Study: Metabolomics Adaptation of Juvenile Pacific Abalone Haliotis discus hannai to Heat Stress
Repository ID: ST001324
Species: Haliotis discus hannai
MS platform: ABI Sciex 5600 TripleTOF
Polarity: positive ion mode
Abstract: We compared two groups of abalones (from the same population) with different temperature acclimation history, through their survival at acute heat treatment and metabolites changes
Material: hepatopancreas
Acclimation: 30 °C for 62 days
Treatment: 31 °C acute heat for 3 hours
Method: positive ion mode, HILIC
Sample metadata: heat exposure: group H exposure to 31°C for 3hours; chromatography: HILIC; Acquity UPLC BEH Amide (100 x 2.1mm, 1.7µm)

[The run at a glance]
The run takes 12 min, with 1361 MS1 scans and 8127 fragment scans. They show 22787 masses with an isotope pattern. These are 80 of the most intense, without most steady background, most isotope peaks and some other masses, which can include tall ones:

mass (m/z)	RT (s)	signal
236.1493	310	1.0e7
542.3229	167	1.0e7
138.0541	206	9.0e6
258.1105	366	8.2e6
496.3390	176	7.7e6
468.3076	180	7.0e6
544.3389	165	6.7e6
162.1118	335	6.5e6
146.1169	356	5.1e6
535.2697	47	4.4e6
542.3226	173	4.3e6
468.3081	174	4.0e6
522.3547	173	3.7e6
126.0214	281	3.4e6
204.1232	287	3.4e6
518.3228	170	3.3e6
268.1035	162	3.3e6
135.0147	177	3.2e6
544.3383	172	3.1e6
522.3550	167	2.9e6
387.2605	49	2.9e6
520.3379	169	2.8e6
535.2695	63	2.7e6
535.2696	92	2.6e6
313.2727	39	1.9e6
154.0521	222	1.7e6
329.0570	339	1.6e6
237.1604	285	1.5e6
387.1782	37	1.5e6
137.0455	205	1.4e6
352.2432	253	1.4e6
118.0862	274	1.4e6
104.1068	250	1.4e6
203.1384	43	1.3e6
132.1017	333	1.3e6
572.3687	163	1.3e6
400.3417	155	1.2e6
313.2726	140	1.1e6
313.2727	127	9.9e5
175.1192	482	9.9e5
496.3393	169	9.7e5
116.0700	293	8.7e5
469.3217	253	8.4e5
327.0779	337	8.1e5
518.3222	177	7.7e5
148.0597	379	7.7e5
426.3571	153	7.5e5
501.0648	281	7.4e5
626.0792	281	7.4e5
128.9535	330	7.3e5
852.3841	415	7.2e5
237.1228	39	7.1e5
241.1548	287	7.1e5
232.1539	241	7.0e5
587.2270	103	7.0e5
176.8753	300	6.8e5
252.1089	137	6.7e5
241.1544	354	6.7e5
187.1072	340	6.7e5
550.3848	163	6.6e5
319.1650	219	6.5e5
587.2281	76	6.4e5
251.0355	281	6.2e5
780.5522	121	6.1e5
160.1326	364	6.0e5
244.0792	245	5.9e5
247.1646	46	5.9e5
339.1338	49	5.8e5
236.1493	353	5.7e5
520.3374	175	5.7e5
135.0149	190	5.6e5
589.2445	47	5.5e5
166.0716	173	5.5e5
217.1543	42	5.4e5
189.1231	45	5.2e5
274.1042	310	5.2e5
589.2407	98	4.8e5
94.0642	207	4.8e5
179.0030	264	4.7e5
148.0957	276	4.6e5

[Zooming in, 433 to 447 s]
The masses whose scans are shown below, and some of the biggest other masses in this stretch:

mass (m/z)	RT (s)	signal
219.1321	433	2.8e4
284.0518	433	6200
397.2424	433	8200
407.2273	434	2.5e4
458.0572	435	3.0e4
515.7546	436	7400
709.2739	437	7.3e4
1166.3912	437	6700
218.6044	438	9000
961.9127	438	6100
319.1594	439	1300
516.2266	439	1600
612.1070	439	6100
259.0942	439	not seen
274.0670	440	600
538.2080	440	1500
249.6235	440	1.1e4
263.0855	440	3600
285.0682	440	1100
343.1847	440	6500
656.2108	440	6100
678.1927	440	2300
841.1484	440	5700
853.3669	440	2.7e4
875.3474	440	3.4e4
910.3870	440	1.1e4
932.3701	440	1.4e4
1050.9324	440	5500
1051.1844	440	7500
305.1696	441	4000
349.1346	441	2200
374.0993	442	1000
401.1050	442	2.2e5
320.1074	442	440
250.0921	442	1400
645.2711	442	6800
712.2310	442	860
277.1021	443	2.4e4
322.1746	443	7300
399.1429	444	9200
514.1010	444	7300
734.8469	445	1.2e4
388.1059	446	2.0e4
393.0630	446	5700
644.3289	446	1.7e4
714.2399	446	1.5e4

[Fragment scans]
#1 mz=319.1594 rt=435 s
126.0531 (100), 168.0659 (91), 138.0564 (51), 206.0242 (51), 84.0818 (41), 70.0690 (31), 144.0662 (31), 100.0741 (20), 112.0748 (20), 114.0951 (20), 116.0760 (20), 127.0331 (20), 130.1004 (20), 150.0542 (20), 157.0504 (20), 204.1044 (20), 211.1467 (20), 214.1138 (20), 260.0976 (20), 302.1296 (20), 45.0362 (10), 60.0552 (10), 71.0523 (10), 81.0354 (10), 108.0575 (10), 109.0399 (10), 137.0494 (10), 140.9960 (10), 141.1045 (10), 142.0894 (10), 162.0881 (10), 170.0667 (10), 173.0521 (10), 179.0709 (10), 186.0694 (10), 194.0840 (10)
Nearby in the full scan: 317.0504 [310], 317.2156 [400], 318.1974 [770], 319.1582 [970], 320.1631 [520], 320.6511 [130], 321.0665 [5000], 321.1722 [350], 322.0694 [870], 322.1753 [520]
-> By mass alone: 141.1045 C7H13N2O+, 84.0818 C5H10N+, 81.0354 C5H5O+. Often a marker: 84.0818 (lysine or pipecolate immonium); isomers are possible.

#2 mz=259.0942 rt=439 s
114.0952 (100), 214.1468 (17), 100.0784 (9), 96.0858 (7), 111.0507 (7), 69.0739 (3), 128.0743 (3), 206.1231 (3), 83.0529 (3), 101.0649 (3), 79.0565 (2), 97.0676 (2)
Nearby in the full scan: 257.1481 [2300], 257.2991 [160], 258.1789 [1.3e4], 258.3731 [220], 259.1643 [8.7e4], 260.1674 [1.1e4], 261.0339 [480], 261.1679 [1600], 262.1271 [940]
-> Tentative composition C10H15N2O6+. Another ion of the same compound would help confirm this. Some main peaks are unassigned, so the spectrum may be mixed.

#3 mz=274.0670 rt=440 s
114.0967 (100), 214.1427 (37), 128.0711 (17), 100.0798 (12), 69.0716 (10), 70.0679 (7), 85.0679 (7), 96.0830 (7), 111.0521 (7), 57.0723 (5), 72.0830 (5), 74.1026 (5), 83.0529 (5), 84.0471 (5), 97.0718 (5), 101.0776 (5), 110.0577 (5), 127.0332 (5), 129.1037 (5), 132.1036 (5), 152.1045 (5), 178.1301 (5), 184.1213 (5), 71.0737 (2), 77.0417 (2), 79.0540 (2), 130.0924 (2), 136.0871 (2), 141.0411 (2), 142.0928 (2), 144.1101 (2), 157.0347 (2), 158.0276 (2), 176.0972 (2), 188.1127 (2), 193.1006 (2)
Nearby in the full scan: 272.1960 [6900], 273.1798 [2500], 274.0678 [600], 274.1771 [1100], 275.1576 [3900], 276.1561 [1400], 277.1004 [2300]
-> By mass alone: 69.0716 C5H9+. The spectrum may be mixed.

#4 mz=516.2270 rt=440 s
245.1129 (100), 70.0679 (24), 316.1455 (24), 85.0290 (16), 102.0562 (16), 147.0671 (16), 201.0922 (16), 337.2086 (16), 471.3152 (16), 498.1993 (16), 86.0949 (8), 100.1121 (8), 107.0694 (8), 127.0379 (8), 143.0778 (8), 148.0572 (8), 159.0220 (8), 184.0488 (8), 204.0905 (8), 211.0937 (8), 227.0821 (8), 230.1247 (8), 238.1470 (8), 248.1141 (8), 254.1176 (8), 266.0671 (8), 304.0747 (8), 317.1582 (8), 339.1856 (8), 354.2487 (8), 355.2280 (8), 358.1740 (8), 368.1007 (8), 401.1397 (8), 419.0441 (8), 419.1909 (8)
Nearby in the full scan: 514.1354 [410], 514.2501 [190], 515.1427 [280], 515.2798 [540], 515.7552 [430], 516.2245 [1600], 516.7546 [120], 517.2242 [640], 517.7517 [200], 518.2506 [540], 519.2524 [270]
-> Candidate ion formulas, none certain: C31H35NO4P+, score 0.49. By mass alone: 102.0562 C4H8NO2+, 100.1121 C6H14N+.

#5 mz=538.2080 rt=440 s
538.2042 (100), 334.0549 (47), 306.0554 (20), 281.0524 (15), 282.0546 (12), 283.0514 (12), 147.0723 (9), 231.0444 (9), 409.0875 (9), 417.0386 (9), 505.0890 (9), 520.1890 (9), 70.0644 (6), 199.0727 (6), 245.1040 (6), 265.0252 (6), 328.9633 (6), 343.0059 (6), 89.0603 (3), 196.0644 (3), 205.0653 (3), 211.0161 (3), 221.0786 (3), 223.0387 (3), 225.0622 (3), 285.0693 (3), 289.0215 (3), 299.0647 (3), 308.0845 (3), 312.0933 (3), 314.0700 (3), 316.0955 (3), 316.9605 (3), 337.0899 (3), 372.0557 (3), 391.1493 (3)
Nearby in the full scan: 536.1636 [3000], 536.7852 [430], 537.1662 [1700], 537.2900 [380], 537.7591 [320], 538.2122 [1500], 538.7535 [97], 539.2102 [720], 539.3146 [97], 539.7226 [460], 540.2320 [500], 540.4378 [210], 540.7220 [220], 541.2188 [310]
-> By mass alone: 89.0603 C4H9O2+, 70.0644 C4H8N+.

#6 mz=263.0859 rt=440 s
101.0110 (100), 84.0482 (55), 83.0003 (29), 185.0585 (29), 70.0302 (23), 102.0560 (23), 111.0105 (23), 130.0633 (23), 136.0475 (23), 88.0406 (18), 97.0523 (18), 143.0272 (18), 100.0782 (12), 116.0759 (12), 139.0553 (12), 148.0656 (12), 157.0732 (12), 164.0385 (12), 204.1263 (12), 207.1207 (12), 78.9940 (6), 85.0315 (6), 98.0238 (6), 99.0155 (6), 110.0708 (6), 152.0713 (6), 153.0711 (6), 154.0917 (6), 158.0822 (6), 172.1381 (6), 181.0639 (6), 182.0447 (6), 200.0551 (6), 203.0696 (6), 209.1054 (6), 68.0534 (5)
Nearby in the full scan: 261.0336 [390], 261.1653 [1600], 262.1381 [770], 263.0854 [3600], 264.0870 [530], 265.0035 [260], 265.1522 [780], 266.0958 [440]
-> By mass alone: 102.0560 C4H8NO2+, 88.0406 C3H6NO2+, 70.0302 C3H4NO+.

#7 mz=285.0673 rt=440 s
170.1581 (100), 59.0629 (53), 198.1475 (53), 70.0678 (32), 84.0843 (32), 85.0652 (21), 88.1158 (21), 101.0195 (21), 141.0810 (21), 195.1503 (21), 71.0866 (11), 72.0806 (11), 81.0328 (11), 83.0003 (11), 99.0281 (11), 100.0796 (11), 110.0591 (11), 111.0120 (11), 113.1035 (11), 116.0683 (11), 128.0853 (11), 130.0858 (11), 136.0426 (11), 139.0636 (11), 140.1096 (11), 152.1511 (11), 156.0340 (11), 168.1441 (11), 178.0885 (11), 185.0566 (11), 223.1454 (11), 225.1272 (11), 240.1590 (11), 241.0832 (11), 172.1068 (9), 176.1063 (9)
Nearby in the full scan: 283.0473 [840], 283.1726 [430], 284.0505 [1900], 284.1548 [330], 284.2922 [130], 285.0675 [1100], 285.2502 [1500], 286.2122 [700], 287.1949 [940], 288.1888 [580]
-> By mass alone: 72.0806 C4H10N+, 71.0866 C5H11+. The spectrum may be mixed.

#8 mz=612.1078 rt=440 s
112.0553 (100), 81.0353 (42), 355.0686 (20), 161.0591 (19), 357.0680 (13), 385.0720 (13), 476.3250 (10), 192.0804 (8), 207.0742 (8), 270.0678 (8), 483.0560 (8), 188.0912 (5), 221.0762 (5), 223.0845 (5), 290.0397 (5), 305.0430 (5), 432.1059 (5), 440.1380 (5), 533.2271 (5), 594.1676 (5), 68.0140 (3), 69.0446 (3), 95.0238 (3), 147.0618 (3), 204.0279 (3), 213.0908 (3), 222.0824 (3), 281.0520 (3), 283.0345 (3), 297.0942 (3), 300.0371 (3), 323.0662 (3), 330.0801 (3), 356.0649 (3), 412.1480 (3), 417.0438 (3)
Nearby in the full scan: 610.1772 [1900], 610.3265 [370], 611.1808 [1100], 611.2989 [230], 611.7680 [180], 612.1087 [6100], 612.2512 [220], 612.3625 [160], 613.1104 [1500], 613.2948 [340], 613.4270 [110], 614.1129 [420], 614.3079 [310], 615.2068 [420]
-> Tentative composition C19H28N5O14P2+.

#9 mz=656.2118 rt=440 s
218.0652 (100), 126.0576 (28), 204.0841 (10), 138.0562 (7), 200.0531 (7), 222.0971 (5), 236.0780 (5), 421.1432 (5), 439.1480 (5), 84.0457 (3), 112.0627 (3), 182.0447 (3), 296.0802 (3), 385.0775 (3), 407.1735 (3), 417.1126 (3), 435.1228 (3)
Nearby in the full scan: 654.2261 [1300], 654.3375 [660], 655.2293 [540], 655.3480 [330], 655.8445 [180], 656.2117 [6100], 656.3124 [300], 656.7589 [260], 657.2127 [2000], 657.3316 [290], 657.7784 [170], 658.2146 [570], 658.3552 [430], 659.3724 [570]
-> Likely formula C24H37N3O18 ([M+H]+, ion C24H38N3O18+).
Peak formulas, by exact mass: 236.0780 C8H14NO7+; 222.0971 C8H16NO6+; 218.0652 C3H12N3O8+; 204.0841 C15H10N+; 138.0562 C7H8NO2+
Possible structures for C24H37N3O18 [M+H]+ (probability): CC(=O)NC1C(OC2C(C(=O)O)OC(OC3C(O)C(CO)OC(O)C3NC(C)=O)C(NC(C)=O)C2O)OC(C(=O)O)C(O)C1O, p=0.38; CC(=O)NC1C(OC2C(O)C(C(=O)O)OC(OC3C(O)C(CO)OC(O)C3NC(C)=O)C2NC(C)=O)OC(C(=O)O)C(O)C1O, p=0.20; none of these, p=0.42

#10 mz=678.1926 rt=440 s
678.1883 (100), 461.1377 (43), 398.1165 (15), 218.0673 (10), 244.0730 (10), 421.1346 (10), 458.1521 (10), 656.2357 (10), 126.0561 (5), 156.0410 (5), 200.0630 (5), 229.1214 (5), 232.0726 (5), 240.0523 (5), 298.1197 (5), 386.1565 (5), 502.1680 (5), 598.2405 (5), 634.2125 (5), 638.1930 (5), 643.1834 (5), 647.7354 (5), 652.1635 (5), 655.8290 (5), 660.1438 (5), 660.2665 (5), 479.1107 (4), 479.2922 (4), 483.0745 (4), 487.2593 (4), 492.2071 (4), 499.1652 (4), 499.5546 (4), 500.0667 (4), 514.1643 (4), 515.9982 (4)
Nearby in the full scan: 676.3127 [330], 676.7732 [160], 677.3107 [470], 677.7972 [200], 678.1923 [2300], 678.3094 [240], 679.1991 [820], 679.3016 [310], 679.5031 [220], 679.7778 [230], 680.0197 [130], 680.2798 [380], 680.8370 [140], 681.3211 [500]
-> Elutes with scan 9, and the two masses fit one molecule, C24H37N3O18, as [M+H]+ there and [M+Na]+ here. Going by this scan only: Losses from the precursor: CO2 to 634.2125, C6H8O6 to 502.1680.

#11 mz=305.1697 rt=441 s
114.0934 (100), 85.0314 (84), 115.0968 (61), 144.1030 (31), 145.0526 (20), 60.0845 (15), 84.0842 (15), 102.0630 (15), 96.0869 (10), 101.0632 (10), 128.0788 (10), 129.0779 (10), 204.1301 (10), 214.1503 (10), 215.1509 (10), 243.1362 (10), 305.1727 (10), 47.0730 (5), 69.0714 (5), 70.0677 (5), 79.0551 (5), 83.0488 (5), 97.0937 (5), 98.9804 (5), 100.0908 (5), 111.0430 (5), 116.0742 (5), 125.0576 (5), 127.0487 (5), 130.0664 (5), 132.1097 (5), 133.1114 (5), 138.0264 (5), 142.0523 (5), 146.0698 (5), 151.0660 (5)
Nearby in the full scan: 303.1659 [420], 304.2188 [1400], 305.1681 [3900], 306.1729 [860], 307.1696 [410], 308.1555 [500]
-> By mass alone: 130.0664 C9H8N+, 114.0934 C6H12NO+, 79.0551 C6H7+, 69.0714 C5H9+.

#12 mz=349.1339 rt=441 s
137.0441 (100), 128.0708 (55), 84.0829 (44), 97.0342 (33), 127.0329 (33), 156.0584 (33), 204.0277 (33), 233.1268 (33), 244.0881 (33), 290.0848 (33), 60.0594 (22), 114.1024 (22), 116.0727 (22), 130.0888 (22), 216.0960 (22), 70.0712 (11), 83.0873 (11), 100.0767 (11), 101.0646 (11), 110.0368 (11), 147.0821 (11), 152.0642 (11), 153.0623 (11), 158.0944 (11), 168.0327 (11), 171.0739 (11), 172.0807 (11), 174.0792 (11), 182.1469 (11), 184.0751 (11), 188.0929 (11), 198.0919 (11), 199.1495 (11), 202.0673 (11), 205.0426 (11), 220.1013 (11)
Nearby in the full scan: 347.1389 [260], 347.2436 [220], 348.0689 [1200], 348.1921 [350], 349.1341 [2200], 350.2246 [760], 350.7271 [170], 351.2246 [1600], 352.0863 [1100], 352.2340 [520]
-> By mass alone: 130.0888 C6H12NO2+, 116.0727 C5H10NO2+, 114.1024 C5H12N3+, 84.0829 C5H10N+, 83.0873 C6H11+. Often a marker: 84.0829 (lysine or pipecolate immonium); isomers are possible.

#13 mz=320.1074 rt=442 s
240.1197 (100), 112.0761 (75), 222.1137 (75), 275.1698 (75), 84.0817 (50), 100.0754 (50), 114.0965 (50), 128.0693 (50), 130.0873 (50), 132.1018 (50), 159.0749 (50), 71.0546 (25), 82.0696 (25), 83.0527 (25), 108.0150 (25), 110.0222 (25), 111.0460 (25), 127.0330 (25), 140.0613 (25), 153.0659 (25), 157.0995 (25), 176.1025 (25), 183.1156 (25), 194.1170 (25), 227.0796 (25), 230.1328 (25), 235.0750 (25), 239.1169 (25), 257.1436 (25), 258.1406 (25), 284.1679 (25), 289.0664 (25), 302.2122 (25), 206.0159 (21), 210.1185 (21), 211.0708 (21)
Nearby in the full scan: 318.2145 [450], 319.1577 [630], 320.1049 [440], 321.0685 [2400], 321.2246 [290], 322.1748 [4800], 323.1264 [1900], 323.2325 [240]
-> By mass alone: 111.0460 C6H7O2+, 84.0817 C5H10N+. Often a marker: 84.0817 (lysine or pipecolate immonium); isomers are possible.

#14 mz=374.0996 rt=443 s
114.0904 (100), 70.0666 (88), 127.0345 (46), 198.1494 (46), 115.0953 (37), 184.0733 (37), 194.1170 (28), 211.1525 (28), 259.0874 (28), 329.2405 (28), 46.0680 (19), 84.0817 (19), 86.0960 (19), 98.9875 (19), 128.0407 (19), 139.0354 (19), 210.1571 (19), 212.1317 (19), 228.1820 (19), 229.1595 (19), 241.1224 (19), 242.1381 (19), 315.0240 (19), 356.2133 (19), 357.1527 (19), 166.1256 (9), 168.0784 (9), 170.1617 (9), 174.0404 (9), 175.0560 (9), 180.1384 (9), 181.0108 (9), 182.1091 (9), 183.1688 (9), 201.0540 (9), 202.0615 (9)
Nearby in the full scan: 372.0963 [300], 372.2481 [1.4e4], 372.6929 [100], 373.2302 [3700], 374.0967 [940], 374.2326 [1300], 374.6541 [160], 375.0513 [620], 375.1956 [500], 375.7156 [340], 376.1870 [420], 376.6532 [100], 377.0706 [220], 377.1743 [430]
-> By mass alone: 166.1256 C10H16NO+, 86.0960 C5H12N+, 84.0817 C5H10N+, 70.0666 C4H8N+. Often a marker: 84.0817 (lysine or pipecolate immonium), 70.0666 (proline immonium); isomers are possible. The spectrum may be mixed.

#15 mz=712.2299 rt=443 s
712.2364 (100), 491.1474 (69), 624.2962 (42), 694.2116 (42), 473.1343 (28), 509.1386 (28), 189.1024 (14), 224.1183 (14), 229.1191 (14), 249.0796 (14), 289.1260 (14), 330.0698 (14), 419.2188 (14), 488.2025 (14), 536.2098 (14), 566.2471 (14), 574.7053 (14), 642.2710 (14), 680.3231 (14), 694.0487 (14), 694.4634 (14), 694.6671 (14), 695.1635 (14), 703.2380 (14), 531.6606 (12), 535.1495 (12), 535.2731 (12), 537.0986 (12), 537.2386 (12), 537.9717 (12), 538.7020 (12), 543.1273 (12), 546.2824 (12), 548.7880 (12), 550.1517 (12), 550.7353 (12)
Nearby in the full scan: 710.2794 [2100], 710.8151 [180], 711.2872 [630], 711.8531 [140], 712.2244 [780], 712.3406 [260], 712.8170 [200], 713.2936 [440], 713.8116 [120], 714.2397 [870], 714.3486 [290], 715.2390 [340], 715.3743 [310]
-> Losses from the precursor: C6H8O6 to 536.2098.

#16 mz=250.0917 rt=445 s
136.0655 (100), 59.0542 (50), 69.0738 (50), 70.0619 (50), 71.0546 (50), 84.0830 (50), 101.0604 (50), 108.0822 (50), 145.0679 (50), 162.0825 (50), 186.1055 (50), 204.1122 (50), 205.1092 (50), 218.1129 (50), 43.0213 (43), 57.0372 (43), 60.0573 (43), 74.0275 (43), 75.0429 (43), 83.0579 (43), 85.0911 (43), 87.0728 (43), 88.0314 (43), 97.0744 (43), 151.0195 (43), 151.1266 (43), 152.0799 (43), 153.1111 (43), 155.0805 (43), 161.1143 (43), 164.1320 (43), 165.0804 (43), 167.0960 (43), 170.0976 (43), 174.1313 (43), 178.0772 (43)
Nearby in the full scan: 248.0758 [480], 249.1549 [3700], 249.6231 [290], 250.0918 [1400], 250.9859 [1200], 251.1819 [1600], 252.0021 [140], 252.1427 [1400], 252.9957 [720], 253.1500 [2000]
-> Ion formula C10H12N5O3+; adduct and structure open. May be an in-source fragment. Some main peaks are unassigned, so the spectrum may be mixed.

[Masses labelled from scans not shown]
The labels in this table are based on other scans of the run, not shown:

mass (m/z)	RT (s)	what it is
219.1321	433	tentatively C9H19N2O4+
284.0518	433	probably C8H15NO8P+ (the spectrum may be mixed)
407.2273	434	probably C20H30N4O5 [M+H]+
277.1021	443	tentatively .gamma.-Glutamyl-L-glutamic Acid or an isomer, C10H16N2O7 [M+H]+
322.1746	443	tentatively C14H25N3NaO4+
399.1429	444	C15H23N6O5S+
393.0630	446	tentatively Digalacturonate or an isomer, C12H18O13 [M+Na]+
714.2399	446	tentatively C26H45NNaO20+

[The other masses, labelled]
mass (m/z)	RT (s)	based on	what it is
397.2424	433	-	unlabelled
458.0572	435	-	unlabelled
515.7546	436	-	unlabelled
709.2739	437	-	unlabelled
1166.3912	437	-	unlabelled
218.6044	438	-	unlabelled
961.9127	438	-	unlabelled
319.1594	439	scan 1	unlabelled
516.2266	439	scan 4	unlabelled
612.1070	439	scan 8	tentatively C19H28N5O14P2+
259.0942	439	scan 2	tentatively C10H15N2O6+ (the spectrum may be mixed) (not in the survey scan, so doubtful)
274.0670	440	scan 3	unlabelled
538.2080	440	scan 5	unlabelled
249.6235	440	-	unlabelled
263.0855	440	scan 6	unlabelled
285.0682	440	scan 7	unlabelled
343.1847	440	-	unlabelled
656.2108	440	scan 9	probably C24H37N3O18 [M+H]+
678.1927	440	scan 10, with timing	probably [M+Na]+ of the molecule that gives 656.2108 (C24H37N3O18)
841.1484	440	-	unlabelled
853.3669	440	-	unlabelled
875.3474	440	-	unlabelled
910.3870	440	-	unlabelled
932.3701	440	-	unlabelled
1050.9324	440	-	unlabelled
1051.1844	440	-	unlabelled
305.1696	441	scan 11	unlabelled
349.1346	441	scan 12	unlabelled
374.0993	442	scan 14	unlabelled
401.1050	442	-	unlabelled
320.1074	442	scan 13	unlabelled
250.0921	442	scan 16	probably C10H12N5O3+ (the spectrum may be mixed)
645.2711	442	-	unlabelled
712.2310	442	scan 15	unlabelled
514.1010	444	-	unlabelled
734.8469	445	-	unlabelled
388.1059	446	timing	probably [M+NH4]+ of the molecule that gives 393.0630 (tentatively Digalacturonate or an isomer)
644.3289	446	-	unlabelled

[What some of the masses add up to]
- At 440 s, 2 masses probably come from one molecule, C24H37N3O18: 656.2108 [M+H]+ and 678.1927 [M+Na]+.
- At 446 s, 2 masses probably come from one molecule, tentatively Digalacturonate or an isomer (C12H18O13): 393.0630 [M+Na]+ and 388.1059 [M+NH4]+.